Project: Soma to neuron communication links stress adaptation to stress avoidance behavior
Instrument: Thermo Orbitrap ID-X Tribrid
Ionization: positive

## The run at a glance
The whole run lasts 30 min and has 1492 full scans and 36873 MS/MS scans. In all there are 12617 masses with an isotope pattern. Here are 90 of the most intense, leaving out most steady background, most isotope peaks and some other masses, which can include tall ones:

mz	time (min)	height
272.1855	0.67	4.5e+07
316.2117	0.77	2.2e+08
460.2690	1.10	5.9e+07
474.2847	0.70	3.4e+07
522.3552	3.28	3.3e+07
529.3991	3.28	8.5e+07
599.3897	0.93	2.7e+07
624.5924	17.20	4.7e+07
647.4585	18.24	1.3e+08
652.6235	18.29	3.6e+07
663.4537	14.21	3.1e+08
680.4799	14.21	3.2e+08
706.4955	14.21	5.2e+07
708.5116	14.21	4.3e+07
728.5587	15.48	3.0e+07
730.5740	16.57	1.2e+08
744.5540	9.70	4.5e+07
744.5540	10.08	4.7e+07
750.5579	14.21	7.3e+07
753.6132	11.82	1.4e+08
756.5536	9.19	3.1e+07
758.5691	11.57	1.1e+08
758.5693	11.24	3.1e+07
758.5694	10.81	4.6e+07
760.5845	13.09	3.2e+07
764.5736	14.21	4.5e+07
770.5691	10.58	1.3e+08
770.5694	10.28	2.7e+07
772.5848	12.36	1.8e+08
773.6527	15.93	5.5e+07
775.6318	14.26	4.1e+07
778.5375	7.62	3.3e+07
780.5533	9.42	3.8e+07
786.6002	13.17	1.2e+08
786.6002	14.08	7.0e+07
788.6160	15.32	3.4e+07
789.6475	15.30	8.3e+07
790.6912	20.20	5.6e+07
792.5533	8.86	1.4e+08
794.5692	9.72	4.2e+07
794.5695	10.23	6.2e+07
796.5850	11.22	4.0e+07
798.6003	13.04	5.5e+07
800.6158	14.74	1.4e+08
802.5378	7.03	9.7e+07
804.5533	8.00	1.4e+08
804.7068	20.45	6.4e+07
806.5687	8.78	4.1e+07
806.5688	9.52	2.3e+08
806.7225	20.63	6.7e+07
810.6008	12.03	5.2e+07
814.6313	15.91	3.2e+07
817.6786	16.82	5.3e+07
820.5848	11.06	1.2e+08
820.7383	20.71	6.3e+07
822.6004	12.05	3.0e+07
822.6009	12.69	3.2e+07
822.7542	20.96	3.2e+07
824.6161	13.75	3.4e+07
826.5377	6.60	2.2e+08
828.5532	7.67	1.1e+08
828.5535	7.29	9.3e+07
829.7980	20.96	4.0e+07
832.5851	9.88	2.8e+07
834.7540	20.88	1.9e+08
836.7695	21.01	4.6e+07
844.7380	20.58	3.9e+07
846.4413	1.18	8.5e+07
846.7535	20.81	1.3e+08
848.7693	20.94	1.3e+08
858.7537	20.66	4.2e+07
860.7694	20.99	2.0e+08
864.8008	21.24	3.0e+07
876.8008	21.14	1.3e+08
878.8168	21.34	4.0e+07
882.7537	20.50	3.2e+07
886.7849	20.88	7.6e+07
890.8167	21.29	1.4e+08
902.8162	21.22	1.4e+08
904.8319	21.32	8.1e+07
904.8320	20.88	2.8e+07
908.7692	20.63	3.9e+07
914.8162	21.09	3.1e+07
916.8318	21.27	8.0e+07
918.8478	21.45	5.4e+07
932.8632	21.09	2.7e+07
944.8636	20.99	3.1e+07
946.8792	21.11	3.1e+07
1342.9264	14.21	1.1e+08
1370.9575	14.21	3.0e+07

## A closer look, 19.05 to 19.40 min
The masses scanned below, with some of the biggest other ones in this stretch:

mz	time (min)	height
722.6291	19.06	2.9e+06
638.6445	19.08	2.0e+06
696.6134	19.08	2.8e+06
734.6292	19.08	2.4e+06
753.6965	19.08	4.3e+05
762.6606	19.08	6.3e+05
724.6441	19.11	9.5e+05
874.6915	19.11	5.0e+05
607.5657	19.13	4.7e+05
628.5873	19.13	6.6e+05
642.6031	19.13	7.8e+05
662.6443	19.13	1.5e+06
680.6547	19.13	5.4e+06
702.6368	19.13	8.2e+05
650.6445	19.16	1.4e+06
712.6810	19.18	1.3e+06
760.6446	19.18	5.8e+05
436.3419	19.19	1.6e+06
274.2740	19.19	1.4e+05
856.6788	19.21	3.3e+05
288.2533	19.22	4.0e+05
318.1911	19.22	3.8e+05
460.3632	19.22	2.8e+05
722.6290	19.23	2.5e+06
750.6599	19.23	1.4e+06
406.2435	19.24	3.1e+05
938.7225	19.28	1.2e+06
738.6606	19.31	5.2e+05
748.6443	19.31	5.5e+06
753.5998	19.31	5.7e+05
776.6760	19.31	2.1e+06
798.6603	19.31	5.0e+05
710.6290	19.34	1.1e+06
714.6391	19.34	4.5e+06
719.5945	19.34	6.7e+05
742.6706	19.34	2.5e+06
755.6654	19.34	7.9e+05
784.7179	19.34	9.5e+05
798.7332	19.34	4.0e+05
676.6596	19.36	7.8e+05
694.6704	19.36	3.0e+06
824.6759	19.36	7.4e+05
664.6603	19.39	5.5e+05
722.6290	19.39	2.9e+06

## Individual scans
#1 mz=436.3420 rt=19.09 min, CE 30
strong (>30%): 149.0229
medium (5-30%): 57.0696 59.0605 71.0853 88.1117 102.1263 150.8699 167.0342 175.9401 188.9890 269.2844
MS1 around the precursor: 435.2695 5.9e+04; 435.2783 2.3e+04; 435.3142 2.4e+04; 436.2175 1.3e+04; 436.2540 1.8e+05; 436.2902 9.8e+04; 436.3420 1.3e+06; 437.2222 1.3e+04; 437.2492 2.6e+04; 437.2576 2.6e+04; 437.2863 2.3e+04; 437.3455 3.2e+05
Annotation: Ion C26H46NO4+, likely [M+NH4]+ of C26H42O4; structure open. Estimated probability 0.90. Class: Benzene and substituted derivatives.
Peak assignments:
  57.0696 C4H9+
  71.0853 C5H11+
  149.0229 C8H5O3+
  167.0342 C8H7O4+
  269.2844 C18H37O+ loss of C8H9NO3
Possible structures for C26H42O4 [M+NH4]+ (probability):
  Dinonyl phthalate, CCCCCCCCCOC(=O)c1ccccc1C(=O)OCCCCCCCCC 0.11
  Octyl decyl phthalate, CCCCCCCCCCOC(=O)c1ccccc1C(=O)OCCCCCCCC 0.05
  1-O-heptyl 2-O-undecyl benzene-1,2-dicarboxylate, CCCCCCCCCCCOC(=O)c1ccccc1C(=O)OCCCCCCC 0.04
  bis(2-ethylheptyl) benzene-1,2-dicarboxylate, CCCCCC(CC)COC(=O)c1ccccc1C(=O)OCC(CC)CCCCC 0.03
  not listed 0.77

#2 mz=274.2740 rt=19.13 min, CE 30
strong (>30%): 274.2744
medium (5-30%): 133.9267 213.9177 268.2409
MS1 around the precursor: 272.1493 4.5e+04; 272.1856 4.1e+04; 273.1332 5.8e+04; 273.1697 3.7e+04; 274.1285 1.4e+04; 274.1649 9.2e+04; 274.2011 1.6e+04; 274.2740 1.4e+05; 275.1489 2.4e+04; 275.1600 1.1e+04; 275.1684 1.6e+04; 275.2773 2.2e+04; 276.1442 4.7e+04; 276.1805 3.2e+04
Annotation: Ion formula probably C16H36NO2+.

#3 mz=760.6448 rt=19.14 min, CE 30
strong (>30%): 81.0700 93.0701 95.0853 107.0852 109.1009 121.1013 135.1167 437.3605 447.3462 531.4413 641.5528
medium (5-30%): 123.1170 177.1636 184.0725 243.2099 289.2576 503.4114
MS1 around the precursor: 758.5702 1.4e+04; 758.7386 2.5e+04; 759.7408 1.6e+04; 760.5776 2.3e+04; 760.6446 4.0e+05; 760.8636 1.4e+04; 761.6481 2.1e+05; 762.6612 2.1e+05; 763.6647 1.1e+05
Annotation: Ion formula C47H86NO6+; adduct and structure open. Estimated probability 0.97.
Peak assignments:
  81.0700 C6H9+
  93.0701 C7H9+
  95.0853 C7H11+
  107.0852 C8H11+
  109.1009 C8H13+
  121.1013 C9H13+
  123.1170 C9H15+
  135.1167 C10H15+
  177.1636 C13H21+
  243.2099 C18H27+
  437.3605 C27H49O4+
  447.3462 C28H47O4+
  531.4413 C34H59O4+
  641.5528 C45H71NO+•

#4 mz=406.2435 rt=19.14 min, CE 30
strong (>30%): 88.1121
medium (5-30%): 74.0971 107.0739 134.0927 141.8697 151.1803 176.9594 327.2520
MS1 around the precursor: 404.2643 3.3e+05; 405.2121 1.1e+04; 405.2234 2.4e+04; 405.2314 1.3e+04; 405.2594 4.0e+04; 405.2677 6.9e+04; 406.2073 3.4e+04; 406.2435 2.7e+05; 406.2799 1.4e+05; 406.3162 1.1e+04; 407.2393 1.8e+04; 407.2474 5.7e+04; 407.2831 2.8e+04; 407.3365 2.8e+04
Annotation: Ion formula probably C19H36NO8+. This scan alone may not settle the call. Estimated probability 0.85.

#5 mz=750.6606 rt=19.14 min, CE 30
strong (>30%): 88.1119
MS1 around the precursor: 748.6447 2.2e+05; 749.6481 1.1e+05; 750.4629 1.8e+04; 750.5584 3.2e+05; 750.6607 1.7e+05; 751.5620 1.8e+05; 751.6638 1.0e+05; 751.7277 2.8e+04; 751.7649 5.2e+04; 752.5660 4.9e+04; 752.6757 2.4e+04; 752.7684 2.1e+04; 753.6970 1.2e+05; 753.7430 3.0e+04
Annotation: Ion formula probably C46H88NO6+. Estimated probability 0.71. The spectrum may be mixed.

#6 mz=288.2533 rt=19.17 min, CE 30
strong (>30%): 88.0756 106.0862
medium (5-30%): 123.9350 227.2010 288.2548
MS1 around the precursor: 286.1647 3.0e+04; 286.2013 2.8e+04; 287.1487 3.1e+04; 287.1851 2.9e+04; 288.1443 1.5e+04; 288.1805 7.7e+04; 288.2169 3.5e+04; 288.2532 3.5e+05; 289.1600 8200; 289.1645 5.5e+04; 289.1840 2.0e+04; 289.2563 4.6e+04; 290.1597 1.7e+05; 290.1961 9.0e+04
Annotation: [M+H]+ of C16H33NO3: Lauryl diethanolamide, CCCCCCCCCCCC(=O)N(CCO)CCO, or an isomer much like it. Estimated probability 0.99.
Peak assignments:
  88.0756 C4H10NO+
  106.0862 C4H12NO2+ loss of C12H22O
  227.2010 C14H27O2+ loss of C2H7NO
  288.2548 C16H34NO3+ precursor
Possible structures for C16H33NO3 [M+H]+ (probability):
  Lauryl diethanolamide, CCCCCCCCCCCC(=O)N(CCO)CCO 0.16
  not listed 0.84

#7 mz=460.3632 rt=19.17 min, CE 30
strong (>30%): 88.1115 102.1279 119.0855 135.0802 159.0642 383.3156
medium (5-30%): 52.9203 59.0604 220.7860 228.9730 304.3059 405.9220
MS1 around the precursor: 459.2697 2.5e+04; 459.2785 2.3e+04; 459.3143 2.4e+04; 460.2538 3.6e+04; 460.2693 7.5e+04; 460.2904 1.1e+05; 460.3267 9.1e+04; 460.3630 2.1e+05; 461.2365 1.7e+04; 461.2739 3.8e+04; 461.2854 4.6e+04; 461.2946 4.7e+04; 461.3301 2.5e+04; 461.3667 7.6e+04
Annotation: Ion formula C25H50NO6+; adduct and structure open. Estimated probability 0.96.
Peak assignments:
  119.0855 C9H11+
  135.0802 C9H11O+
  159.0642 C7H11O4+
  383.3156 C23H43O4+ loss of C2H7NO2

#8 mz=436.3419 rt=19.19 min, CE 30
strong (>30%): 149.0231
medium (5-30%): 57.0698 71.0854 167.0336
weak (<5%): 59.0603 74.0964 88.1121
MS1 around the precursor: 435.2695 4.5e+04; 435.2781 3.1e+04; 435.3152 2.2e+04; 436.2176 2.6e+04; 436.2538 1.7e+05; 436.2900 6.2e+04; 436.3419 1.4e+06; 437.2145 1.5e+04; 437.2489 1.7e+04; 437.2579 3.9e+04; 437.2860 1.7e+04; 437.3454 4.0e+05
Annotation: Ion C26H46NO4+, likely [M+NH4]+ of C26H42O4; structure open. Estimated probability 0.97.
Peak assignments:
  57.0698 C4H9+
  71.0854 C5H11+
  149.0231 C8H5O3+
  167.0336 C8H7O4+

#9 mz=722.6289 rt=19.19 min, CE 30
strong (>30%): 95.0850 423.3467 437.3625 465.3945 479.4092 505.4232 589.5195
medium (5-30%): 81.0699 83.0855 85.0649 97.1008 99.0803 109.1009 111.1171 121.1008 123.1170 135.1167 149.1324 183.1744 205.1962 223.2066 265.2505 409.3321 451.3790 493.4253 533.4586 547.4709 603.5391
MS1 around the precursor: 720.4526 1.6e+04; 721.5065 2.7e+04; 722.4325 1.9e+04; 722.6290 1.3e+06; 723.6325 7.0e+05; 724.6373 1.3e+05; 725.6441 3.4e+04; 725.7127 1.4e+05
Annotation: Lipid: TG 41:2 (C44H80O6, [M+NH4]+).
Peak assignments:
  81.0699 C6H9+
  83.0855 C6H11+
  85.0649 C5H9O+
  95.0850 C7H11+
  97.1008 C7H13+
  99.0803 C6H11O+
  109.1009 C8H13+
  111.1171 C8H15+
  121.1008 C9H13+
  123.1170 C9H15+
  135.1167 C10H15+
  149.1324 C11H17+
  183.1744 C12H23O+
  423.3467 C26H47O4+
  437.3625 C27H49O4+
  479.4092 C30H55O4+
  493.4253 C31H57O4+
  505.4232 C32H57O4+
  547.4709 C35H63O4+ loss of C9H21NO2
  589.5195 C38H69O4+ loss of C6H15NO2

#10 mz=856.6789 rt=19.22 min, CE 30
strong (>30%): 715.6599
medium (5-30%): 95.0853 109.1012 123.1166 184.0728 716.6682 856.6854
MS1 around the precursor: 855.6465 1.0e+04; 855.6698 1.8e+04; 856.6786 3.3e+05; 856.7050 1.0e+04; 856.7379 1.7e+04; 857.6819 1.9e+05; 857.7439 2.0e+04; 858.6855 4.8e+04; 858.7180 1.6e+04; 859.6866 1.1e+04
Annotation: Ion formula C49H95NO8P+; adduct and structure open. Estimated probability 1.00.
Peak assignments:
  95.0853 C7H11+
  109.1012 C8H13+
  123.1166 C9H15+
  184.0728 C5H15NO4P+
  715.6599 C47H87O4+ loss of C2H8NO4P
  716.6682 C43H91NO4P+ loss of C6H4O4
  856.6854 C49H95NO8P+ precursor

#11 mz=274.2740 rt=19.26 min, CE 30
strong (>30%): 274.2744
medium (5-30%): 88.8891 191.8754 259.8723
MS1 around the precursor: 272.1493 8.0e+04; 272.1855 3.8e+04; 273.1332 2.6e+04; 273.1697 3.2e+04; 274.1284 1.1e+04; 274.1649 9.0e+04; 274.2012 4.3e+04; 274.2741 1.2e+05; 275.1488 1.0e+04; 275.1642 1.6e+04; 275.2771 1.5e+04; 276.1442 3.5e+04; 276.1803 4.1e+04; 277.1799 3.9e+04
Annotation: Ion formula probably C16H36NO2+. The spectrum may be mixed.

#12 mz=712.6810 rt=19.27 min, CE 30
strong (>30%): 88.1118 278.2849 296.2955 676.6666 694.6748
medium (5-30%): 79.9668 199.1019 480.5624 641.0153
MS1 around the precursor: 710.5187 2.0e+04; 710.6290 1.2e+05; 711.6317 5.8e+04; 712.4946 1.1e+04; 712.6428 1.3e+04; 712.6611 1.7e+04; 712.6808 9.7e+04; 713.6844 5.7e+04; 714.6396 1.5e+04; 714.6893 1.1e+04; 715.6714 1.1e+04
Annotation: Ion formula probably C44H90NO5+.

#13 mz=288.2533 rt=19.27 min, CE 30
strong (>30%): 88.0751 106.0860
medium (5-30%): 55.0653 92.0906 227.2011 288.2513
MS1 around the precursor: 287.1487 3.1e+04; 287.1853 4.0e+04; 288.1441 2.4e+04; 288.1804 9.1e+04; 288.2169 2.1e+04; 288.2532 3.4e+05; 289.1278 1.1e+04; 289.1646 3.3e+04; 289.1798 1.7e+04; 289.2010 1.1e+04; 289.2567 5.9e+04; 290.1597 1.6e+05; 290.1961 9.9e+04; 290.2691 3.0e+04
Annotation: [M+H]+ of C16H33NO3: Lauryl diethanolamide, CCCCCCCCCCCC(=O)N(CCO)CCO, or an isomer much like it. Estimated probability 0.99.
Peak assignments:
  88.0751 C4H10NO+
  106.0860 C4H12NO2+ loss of C12H22O
  227.2011 C14H27O2+ loss of C2H7NO
  288.2513 C16H34NO3+ precursor
Possible structures for C16H33NO3 [M+H]+ (probability):
  Lauryl diethanolamide, CCCCCCCCCCCC(=O)N(CCO)CCO 0.16
  not listed 0.84

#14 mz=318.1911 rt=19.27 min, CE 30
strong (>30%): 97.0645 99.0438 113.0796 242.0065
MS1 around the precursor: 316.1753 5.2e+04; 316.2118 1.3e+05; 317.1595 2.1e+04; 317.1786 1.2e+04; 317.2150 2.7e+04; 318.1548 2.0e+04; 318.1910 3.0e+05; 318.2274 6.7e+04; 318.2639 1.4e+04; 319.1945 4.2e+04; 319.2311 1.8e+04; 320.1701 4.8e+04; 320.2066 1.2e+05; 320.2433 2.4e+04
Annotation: Ion formula probably C15H28NO6+. Estimated probability 0.71.
Peak assignments:
  97.0645 C6H9O+
  99.0438 C5H7O2+
Possible structures for C15H24O6 [M+NH4]+ (probability):
  C=CC(=O)OCCOCC(C)(C)COCCOC(=O)C=C 0.15
  not listed 0.85

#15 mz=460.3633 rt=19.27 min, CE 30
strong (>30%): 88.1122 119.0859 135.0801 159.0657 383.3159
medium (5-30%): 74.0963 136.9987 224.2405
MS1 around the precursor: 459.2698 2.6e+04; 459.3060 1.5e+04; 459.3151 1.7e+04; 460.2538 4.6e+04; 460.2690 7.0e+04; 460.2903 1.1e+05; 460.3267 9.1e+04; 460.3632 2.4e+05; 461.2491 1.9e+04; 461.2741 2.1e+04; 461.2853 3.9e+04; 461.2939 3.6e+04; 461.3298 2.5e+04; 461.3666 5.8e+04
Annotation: Ion formula C25H50NO6+; adduct and structure open. Estimated probability 0.99. Class: Glycerolipids.
Peak assignments:
  119.0859 C9H11+
  135.0801 C9H11O+
  159.0657 C7H11O4+
  383.3159 C23H43O4+ loss of C2H7NO2

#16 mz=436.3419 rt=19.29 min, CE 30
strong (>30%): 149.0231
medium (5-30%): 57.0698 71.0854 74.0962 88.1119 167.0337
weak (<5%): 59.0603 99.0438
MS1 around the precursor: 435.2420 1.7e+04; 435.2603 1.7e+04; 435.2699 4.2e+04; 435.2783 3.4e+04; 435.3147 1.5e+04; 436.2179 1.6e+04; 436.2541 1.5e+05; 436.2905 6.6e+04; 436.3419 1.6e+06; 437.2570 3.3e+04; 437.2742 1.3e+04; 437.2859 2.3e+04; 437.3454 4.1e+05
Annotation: Ion C26H46NO4+, likely [M+NH4]+ of C26H42O4; structure open. Estimated probability 0.97. Class: Benzene and substituted derivatives.
Peak assignments:
  57.0698 C4H9+
  71.0854 C5H11+
  149.0231 C8H5O3+
  167.0337 C8H7O4+

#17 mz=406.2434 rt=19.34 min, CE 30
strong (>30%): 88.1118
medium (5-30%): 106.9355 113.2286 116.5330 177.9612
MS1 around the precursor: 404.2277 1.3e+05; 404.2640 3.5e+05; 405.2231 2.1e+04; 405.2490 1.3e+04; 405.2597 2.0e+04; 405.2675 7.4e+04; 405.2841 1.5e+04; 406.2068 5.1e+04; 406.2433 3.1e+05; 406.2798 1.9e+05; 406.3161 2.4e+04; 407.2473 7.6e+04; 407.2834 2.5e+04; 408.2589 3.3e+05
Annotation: Ion formula probably C19H36NO8+. This scan alone may not settle the call. Estimated probability 0.85.

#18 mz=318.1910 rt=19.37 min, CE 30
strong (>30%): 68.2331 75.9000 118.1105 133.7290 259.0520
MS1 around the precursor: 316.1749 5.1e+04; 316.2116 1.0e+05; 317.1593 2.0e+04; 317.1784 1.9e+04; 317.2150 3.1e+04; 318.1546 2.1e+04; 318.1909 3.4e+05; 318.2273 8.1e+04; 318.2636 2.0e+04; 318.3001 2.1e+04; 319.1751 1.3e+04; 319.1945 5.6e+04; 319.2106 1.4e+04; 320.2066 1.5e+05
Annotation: Ion formula probably C15H28NO6+. This scan alone may not settle the call. Some main peaks are unassigned, so the spectrum may be mixed.

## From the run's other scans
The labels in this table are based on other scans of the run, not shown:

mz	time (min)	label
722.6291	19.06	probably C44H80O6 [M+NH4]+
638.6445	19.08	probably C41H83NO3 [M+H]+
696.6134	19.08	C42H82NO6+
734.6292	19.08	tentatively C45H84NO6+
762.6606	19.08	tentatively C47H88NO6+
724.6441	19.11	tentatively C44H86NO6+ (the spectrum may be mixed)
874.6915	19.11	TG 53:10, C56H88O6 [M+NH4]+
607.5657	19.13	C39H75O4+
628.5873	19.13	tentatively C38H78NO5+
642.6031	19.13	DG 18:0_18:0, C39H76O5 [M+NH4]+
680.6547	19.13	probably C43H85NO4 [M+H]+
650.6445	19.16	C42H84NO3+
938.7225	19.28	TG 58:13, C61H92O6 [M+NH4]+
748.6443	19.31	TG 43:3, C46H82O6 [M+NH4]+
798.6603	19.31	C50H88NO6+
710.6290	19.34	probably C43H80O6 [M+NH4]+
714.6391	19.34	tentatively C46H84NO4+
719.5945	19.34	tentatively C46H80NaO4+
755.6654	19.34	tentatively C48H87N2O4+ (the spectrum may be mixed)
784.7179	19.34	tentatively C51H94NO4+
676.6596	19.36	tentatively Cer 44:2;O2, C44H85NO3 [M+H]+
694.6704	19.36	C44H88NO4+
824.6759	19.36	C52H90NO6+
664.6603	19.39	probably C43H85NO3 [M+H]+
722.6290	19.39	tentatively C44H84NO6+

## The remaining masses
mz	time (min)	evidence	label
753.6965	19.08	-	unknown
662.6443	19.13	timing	probably [M+H-H2O]+ of the molecule that gives 680.6547 (C43H85NO4)
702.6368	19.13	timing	probably [M+Na]+ of the molecule that gives 680.6547 (C43H85NO4)
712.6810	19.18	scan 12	tentatively C44H90NO5+
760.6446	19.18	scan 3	C47H86NO6+
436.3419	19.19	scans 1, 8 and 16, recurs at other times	probably C26H42O4 [M+NH4]+ (perhaps background, or a peak's tail)
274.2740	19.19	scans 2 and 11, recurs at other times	tentatively C16H36NO2+ (perhaps background, or a peak's tail)
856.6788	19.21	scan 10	C49H95NO8P+
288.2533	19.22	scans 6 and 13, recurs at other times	Lauryl diethanolamide or an isomer, C16H33NO3 [M+H]+, usually a lab contaminant (perhaps background, or a peak's tail)
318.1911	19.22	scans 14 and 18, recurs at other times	tentatively C15H28NO6+ (perhaps background, or a peak's tail)
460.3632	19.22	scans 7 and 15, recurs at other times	C25H50NO6+ (perhaps background, or a peak's tail)
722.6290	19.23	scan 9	TG 41:2, C44H80O6 [M+NH4]+
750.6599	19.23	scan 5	tentatively C46H88NO6+ (the spectrum may be mixed)
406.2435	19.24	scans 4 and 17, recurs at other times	tentatively C19H36NO8+ (perhaps background, or a peak's tail)
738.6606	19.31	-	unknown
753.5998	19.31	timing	probably [M+Na]+ of the molecule that gives 748.6443 (TG 43:3)
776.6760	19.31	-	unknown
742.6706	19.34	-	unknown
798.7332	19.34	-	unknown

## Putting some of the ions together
- At 19.13 min, 3 masses probably come from one molecule, C43H85NO4: 680.6547 [M+H]+, 702.6368 [M+Na]+ and 662.6443 [M+H-H2O]+.
- At 19.31 min, 2 masses probably come from one molecule, TG 43:3 (C46H82O6): 748.6443 [M+NH4]+ and 753.5998 [M+Na]+.